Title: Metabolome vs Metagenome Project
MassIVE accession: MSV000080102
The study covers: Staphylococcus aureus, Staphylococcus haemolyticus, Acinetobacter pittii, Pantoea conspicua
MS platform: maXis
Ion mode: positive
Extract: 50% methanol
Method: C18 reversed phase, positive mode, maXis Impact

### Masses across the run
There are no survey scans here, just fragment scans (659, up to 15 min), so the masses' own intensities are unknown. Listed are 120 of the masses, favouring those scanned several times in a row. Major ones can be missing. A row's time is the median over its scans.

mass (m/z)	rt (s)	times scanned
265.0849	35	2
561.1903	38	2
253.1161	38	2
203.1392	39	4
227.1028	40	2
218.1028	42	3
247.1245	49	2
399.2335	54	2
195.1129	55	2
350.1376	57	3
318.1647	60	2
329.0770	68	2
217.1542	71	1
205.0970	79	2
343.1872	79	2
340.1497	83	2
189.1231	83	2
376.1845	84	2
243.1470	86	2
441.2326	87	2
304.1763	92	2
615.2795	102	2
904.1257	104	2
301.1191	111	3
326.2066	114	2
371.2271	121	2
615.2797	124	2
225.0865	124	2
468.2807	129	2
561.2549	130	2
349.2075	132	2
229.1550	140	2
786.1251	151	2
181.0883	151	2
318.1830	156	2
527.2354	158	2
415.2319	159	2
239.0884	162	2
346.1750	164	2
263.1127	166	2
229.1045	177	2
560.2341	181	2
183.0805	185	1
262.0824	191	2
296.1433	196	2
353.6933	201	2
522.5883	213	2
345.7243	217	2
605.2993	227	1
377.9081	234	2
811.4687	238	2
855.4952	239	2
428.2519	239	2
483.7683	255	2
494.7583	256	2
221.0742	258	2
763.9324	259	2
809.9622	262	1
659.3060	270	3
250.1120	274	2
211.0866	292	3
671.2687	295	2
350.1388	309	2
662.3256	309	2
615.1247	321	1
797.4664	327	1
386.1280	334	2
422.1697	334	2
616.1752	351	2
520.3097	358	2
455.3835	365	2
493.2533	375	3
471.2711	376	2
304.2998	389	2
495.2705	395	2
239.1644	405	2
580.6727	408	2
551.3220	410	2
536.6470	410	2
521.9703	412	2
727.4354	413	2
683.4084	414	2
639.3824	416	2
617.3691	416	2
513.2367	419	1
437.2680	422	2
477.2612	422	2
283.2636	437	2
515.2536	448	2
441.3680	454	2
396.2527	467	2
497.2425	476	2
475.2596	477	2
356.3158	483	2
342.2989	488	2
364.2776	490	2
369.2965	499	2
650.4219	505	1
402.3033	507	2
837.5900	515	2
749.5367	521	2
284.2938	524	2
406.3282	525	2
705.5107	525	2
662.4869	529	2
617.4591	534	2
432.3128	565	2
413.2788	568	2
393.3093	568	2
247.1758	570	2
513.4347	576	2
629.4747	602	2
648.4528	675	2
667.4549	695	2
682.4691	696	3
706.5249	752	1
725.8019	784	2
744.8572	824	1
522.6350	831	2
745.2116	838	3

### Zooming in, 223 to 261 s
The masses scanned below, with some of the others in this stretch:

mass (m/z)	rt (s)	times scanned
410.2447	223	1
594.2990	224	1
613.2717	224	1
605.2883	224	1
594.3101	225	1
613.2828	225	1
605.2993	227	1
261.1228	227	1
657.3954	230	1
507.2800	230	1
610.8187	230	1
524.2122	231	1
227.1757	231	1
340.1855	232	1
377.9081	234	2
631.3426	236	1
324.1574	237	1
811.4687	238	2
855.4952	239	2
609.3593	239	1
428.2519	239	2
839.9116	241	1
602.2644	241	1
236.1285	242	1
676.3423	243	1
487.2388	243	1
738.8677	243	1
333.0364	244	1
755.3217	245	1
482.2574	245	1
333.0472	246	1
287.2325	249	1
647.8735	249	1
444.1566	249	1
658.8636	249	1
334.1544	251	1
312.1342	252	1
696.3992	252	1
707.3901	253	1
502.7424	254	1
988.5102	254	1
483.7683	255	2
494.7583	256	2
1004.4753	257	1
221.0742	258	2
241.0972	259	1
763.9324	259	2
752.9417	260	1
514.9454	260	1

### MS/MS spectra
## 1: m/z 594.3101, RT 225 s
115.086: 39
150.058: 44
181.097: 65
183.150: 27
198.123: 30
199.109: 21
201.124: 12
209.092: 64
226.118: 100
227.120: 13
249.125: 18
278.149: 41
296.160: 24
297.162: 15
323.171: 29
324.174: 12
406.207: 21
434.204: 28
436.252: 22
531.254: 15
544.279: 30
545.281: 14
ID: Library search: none. Formula: undetermined. Low-mass fragments fit 115.086 C5H11N2O+.

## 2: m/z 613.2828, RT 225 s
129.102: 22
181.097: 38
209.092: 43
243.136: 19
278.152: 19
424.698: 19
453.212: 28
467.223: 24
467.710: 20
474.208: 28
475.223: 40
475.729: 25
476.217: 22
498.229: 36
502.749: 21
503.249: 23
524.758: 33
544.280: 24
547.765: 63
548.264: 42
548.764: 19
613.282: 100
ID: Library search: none. Formula: undetermined. Losses from the precursor: C6H10O4 to 467.223.

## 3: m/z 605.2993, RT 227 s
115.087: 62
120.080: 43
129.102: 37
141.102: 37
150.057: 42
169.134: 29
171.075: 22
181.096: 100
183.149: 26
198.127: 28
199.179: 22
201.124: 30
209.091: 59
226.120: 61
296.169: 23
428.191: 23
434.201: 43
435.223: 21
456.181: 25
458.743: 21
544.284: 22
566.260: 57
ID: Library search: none. Formula: undetermined. Low-mass fragments fit 169.134 C9H17N2O+, 141.102 C7H13N2O+, 120.080 C8H10N+, 115.087 C5H11N2O+.

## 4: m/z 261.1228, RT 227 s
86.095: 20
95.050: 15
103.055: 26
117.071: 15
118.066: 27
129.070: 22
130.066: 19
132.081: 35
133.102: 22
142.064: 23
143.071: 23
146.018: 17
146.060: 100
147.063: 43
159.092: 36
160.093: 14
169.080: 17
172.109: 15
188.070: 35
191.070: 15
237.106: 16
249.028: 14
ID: C14H17N2O3+; most likely C14H16N2O3 as [M+H]+. No structure assigned.

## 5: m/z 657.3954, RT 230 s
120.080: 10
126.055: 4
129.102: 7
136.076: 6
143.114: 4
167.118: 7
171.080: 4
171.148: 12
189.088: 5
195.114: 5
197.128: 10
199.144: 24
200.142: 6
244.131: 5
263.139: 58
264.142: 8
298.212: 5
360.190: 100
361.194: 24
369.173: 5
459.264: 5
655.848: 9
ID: Tentatively CC(C)C(N)C(=O)NC(C(=O)NC(C(=O)N1CCCC1C(=O)N1CCCC1C(=O)NC(Cc1ccccc1)C(=O)O)C(C)C)C(C)C or a related isomer (C34H52N6O7, [M+H]+). Likely class: Polypeptides.
Assigned peaks:
120.080 = C8H10N+
126.055 = C6H8NO2+
129.102 = C6H13N2O+
136.076 = C8H10NO+
167.118 = C9H15N2O+
171.080 = C12H11O+
171.148 = C9H19N2O+
189.088 = C8H9N6+
197.128 = C10H17N2O2+
199.144 = C10H19N2O2+
200.142 = C14H18N+
263.139 = C14H19N2O3+
298.212 = C15H28N3O3+
360.190 = C19H26N3O4+

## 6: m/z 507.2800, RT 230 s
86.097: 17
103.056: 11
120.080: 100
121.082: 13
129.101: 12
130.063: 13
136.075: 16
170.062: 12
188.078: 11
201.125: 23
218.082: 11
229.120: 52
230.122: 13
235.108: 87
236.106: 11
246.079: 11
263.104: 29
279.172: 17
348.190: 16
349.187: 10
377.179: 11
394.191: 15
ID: Best ion formula, uncertain: C25H39N4O7+.
Assigned peaks:
120.080 = C8H10N+
136.075 = C8H10NO+
201.125 = C12H15N3+•
218.082 = C12H12NO3+
229.120 = C13H15N3O+•
235.108 = C12H15N2O3+
236.106 = C16H14NO+
246.079 = C16H10N2O+•
263.104 = C13H15N2O4+
279.172 = C15H23N2O3+
348.190 = C18H26N3O4+
349.187 = C17H25N4O4+
394.191 = C23H26N2O4+•

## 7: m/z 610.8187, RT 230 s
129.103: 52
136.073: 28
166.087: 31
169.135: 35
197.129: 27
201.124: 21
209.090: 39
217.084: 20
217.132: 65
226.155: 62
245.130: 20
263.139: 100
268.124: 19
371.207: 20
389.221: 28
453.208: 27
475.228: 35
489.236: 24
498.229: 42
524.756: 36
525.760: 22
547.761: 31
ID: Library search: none. Formula: undetermined. Low-mass fragments fit 129.103 C6H13N2O+.

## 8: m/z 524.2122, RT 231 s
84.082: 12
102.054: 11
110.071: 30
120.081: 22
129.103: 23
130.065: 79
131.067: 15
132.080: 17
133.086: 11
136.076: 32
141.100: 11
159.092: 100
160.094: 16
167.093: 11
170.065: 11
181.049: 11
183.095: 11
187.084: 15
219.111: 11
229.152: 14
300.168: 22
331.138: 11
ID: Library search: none. Formula: undetermined. Low-mass fragments fit 159.092 C10H11N2+, 136.076 C8H10NO+, 133.086 C6H13O3+, 132.080 C9H10N+, 130.065 C9H8N+, 129.103 C6H13N2O+, 120.081 C8H10N+, 110.071 C5H8N3+.

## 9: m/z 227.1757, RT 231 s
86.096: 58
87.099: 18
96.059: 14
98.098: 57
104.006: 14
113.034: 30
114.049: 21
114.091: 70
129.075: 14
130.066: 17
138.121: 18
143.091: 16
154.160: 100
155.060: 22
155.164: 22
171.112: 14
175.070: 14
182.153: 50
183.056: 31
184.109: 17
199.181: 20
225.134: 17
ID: Best ion formula, uncertain: C12H23N2O2+. Much of the strong signal is not assigned to this ion.

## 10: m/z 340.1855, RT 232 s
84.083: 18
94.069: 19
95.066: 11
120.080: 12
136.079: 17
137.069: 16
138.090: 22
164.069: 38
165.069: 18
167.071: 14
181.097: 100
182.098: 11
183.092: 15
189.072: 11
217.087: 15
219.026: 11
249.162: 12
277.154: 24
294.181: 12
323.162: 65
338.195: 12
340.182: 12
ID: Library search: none. Formula: undetermined. Low-mass fragments fit 120.080 C8H10N+.

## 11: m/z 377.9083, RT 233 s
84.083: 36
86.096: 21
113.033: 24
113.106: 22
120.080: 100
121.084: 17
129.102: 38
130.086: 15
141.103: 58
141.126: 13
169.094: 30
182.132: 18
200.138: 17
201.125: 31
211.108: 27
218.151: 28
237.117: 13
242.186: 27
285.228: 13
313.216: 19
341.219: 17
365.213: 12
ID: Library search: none. Formula: undetermined. Low-mass fragments fit 141.103 C7H13N2O+, 120.080 C8H10N+, 113.106 C6H13N2+, 113.033 C4H5N2O2+, 86.096 C5H12N+.

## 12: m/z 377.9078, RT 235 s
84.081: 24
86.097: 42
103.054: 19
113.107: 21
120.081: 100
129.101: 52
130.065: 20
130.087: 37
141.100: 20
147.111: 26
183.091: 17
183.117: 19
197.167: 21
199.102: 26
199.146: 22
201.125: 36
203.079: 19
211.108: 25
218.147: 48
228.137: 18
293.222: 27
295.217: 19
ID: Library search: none. Formula: undetermined. Low-mass fragments fit 130.087 C6H12NO2+, 130.065 C9H8N+, 120.081 C8H10N+, 113.107 C6H13N2+, 103.054 C8H7+, 86.097 C5H12N+, 84.081 C5H10N+.

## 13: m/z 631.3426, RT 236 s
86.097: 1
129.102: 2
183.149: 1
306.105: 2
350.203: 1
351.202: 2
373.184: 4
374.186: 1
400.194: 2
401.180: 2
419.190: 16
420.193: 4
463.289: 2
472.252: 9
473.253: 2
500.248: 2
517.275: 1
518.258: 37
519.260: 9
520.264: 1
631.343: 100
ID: C29H48N6NaO8+; most likely C29H48N6O8 as [M+Na]+. No structure assigned.
Assigned peaks:
129.102 = C6H13N2O+
500.248 = C23H35N5NaO6+
631.343 = precursor

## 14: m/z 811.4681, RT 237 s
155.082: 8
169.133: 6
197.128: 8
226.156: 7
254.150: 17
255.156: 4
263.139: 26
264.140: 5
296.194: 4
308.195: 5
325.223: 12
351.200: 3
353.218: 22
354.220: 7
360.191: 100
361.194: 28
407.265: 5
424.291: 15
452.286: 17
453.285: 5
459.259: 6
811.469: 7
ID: Best ion formula, uncertain: C41H63N8O9+.
Assigned peaks:
155.082 = C7H11N2O2+
169.133 = C9H17N2O+
197.128 = C10H17N2O2+
226.156 = C11H20N3O2+
254.150 = C12H20N3O3+
263.139 = C14H19N2O3+
811.469 = precursor

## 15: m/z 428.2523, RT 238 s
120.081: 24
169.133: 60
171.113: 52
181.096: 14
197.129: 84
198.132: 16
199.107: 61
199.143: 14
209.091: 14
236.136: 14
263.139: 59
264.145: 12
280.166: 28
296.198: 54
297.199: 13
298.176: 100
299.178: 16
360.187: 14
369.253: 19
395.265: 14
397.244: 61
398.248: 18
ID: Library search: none. Formula: undetermined. Low-mass fragments fit 120.081 C8H10N+.

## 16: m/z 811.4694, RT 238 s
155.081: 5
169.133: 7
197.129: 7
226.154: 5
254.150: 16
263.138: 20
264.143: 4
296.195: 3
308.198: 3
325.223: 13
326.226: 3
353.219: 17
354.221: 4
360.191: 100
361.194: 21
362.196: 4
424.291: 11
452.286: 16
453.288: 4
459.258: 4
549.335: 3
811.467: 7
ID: Best ion formula, uncertain: C41H63N8O9+.
Assigned peaks:
155.081 = C7H11N2O2+
169.133 = C9H17N2O+
197.129 = C10H17N2O2+
254.150 = C12H20N3O3+
263.138 = C14H19N2O3+
811.467 = precursor

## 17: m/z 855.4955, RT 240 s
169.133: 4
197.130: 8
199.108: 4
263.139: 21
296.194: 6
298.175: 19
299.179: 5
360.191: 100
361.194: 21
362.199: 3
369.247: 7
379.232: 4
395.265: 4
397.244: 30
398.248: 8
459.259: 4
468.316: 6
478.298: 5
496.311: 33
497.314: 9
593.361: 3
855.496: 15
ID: Tentatively CC(C)C(NC(=O)C(NC(=O)C1CCCN1C(=O)C(N)C(C)O)C(C)C)C(=O)NC(C(=O)N1CCCC1C(=O)N1CCCC1C(=O)NC(Cc1ccccc1)C(=O)O)C(C)C or a related isomer (C43H66N8O10, [M+H]+). Likely class: Polypeptides.
Assigned peaks:
169.133 = C9H17N2O+
197.130 = C10H17N2O2+
199.108 = C9H15N2O3+
263.139 = C14H19N2O3+
855.496 = precursor

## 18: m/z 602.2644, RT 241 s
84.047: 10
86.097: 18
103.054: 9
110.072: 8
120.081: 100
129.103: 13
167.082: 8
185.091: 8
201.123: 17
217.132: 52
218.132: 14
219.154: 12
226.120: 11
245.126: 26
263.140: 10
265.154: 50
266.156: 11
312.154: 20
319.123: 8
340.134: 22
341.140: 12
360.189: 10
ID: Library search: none. Formula: undetermined. Low-mass fragments fit 129.103 C6H13N2O+, 120.081 C8H10N+, 103.054 C8H7+, 86.097 C5H12N+.

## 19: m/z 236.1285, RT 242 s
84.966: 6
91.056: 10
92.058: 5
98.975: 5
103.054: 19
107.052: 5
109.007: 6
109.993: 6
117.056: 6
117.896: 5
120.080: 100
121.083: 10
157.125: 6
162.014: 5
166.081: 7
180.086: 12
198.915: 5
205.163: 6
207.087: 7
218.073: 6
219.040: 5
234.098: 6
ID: C13H18NO3+; most likely C13H17NO3 as [M+H]+. No structure assigned.
Assigned peaks:
103.054 = C8H7+
120.080 = C8H10N+
Chance of each structure for C13H17NO3 [M+H]+:
0.20 Phe-C4:0, CCCC(=O)NC(Cc1ccccc1)C(=O)O
0.08 2-(2-methylpropanoylamino)-3-phenylpropanoic acid, CC(C)C(=O)NC(Cc1ccccc1)C(=O)O
0.72 none of these

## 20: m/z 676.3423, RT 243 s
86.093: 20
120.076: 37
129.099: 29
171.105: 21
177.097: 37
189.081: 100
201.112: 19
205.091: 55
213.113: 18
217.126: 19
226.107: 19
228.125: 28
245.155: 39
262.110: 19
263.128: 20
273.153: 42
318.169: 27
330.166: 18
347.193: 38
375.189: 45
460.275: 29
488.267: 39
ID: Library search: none. Formula: undetermined.

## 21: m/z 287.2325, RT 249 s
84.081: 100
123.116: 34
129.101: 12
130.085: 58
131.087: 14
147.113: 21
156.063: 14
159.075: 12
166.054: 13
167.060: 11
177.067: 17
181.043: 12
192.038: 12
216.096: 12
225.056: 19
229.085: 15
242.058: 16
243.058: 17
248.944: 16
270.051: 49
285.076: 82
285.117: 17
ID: Best ion formula, uncertain: C15H31N2O3+. Much of the strong signal is not assigned to this ion.

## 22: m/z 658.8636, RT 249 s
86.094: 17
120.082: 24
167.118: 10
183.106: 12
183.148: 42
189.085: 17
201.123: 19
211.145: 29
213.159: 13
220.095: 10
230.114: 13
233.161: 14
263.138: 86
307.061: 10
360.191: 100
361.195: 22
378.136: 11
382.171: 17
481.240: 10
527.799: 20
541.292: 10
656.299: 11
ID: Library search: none. Formula: undetermined. Low-mass fragments fit 167.118 C9H15N2O+, 120.082 C8H10N+.

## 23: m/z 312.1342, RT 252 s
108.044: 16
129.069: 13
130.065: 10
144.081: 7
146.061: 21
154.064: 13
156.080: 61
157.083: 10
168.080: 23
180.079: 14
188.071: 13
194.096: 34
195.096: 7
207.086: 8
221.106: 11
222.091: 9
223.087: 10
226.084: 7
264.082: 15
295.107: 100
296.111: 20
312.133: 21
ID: C17H18N3O3+; most likely C17H17N3O3 as [M+H]+. No structure assigned.
Assigned peaks:
108.044 = C6H6NO+
129.069 = C10H9+
130.065 = C9H8N+
144.081 = C10H10N+
156.080 = C11H10N+
168.080 = C12H10N+
188.071 = C11H10NO2+
194.096 = C14H12N+
221.106 = C12H15NO3+•
222.091 = C15H12NO+ (C2H6N2O2 lost)
223.087 = C14H11N2O+ (C3H7NO2 lost)
295.107 = C17H15N2O3+ (NH3 lost)
312.133 = precursor

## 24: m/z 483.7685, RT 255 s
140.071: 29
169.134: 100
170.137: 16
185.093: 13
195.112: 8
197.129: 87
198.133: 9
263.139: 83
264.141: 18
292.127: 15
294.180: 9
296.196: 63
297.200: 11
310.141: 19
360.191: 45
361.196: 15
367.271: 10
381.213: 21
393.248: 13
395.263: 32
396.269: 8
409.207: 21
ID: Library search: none. Formula: undetermined. Low-mass fragments fit 169.134 C9H17N2O+.

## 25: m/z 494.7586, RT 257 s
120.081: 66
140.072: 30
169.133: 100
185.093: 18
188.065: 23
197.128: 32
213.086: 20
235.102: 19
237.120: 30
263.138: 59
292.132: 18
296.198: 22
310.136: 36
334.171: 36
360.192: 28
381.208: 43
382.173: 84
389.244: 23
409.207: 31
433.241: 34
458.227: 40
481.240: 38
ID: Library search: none. Formula: undetermined. Low-mass fragments fit 120.081 C8H10N+.

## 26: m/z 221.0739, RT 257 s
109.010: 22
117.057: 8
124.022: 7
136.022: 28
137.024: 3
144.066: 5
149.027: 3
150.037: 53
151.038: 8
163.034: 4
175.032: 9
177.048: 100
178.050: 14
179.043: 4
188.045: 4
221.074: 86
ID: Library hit: 2-(4-Morpholinyl)benzothiazole; C11H12N2OS; [M+H]+; c1ccc2sc(N3CCOCC3)nc2c1.
Assigned peaks:
109.010 = C6H5S+
124.022 = C6H6NS+ (C5H7NO lost)
136.022 = C7H6NS+ (C4H7NO lost)
150.037 = C8H8NS+ (C3H5NO lost)
175.032 = C9H7N2S+ (C2H6O lost)
177.048 = C9H9N2S+ (C2H4O lost)
221.074 = precursor

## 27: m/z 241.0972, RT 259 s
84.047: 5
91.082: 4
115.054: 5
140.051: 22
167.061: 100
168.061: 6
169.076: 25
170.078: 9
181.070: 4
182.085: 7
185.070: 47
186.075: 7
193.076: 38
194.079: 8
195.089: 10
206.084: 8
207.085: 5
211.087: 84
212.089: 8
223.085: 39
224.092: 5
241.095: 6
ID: C14H13N2O2+; most likely C14H12N2O2 as [M+H]+. No structure assigned.
Assigned peaks:
115.054 = C9H7+
167.061 = C11H7N2+ (C3H6O2 lost)
169.076 = C11H9N2+ (C3H4O2 lost)
185.070 = C11H9N2O+ (C3H4O lost)
193.076 = C13H9N2+ (CH4O2 lost)
211.087 = C13H11N2O+ (CH2O lost)
223.085 = C14H11N2O+ (H2O lost)
241.095 = precursor
Chance of each structure for C14H12N2O2 [M+H]+:
0.19 3-hydroxy-1-(9H-pyrido[3,4-b]indol-1-yl)propan-1-one, O=C(CCO)c1nccc2c1[nH]c1ccccc12 (in silico)
0.81 none of these

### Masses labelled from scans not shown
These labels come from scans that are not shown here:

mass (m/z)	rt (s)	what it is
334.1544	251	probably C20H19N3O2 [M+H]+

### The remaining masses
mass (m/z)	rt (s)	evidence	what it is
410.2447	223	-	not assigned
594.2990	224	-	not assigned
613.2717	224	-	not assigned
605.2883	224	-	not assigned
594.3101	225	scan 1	not assigned
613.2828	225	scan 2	not assigned
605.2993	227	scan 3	not assigned
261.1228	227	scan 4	probably C14H16N2O3 [M+H]+
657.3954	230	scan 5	tentatively CC(C)C(N)C(=O)NC(C(=O)NC(C(=O)N1CCCC1C(=O)N1CCCC1C(=O)NC(Cc1ccccc1)C(=O)O)C(C)C)C(C)C or an isomer, C34H52N6O7 [M+H]+
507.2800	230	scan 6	tentatively C25H39N4O7+
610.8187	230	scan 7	not assigned
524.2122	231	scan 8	not assigned
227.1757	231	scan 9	tentatively C12H23N2O2+ (the spectrum may be mixed)
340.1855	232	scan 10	not assigned
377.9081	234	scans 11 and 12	not assigned
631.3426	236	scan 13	probably C29H48N6O8 [M+Na]+
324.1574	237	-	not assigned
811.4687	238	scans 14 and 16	tentatively C41H63N8O9+
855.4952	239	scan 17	tentatively CC(C)C(NC(=O)C(NC(=O)C1CCCN1C(=O)C(N)C(C)O)C(C)C)C(=O)NC(C(=O)N1CCCC1C(=O)N1CCCC1C(=O)NC(Cc1ccccc1)C(=O)O)C(C)C or an isomer, C43H66N8O10 [M+H]+
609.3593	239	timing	probably [M+H]+ of the molecule that gives 631.3426 (C29H48N6O8)
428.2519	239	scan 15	not assigned
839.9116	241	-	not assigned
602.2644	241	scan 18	not assigned
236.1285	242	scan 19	probably C13H17NO3 [M+H]+
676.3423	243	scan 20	not assigned
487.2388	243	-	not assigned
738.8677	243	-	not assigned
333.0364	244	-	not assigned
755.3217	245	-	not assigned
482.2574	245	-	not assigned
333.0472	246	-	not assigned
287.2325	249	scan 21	tentatively C15H31N2O3+ (the spectrum may be mixed)
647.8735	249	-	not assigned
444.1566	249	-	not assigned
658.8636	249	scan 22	not assigned
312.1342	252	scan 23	probably C17H17N3O3 [M+H]+
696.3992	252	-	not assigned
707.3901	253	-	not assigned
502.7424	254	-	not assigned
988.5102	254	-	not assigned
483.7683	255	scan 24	not assigned
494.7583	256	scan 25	not assigned
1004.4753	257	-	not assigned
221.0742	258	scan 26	putatively 2-(4-Morpholinyl)benzothiazole, C11H12N2OS [M+H]+, usually a lab contaminant
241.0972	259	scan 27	probably C14H12N2O2 [M+H]+
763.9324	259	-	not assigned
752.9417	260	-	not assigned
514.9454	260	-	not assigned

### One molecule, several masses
- At 236 s, 2 masses probably come from one molecule, C29H48N6O8: 631.3426 [M+Na]+ and 609.3593 [M+H]+.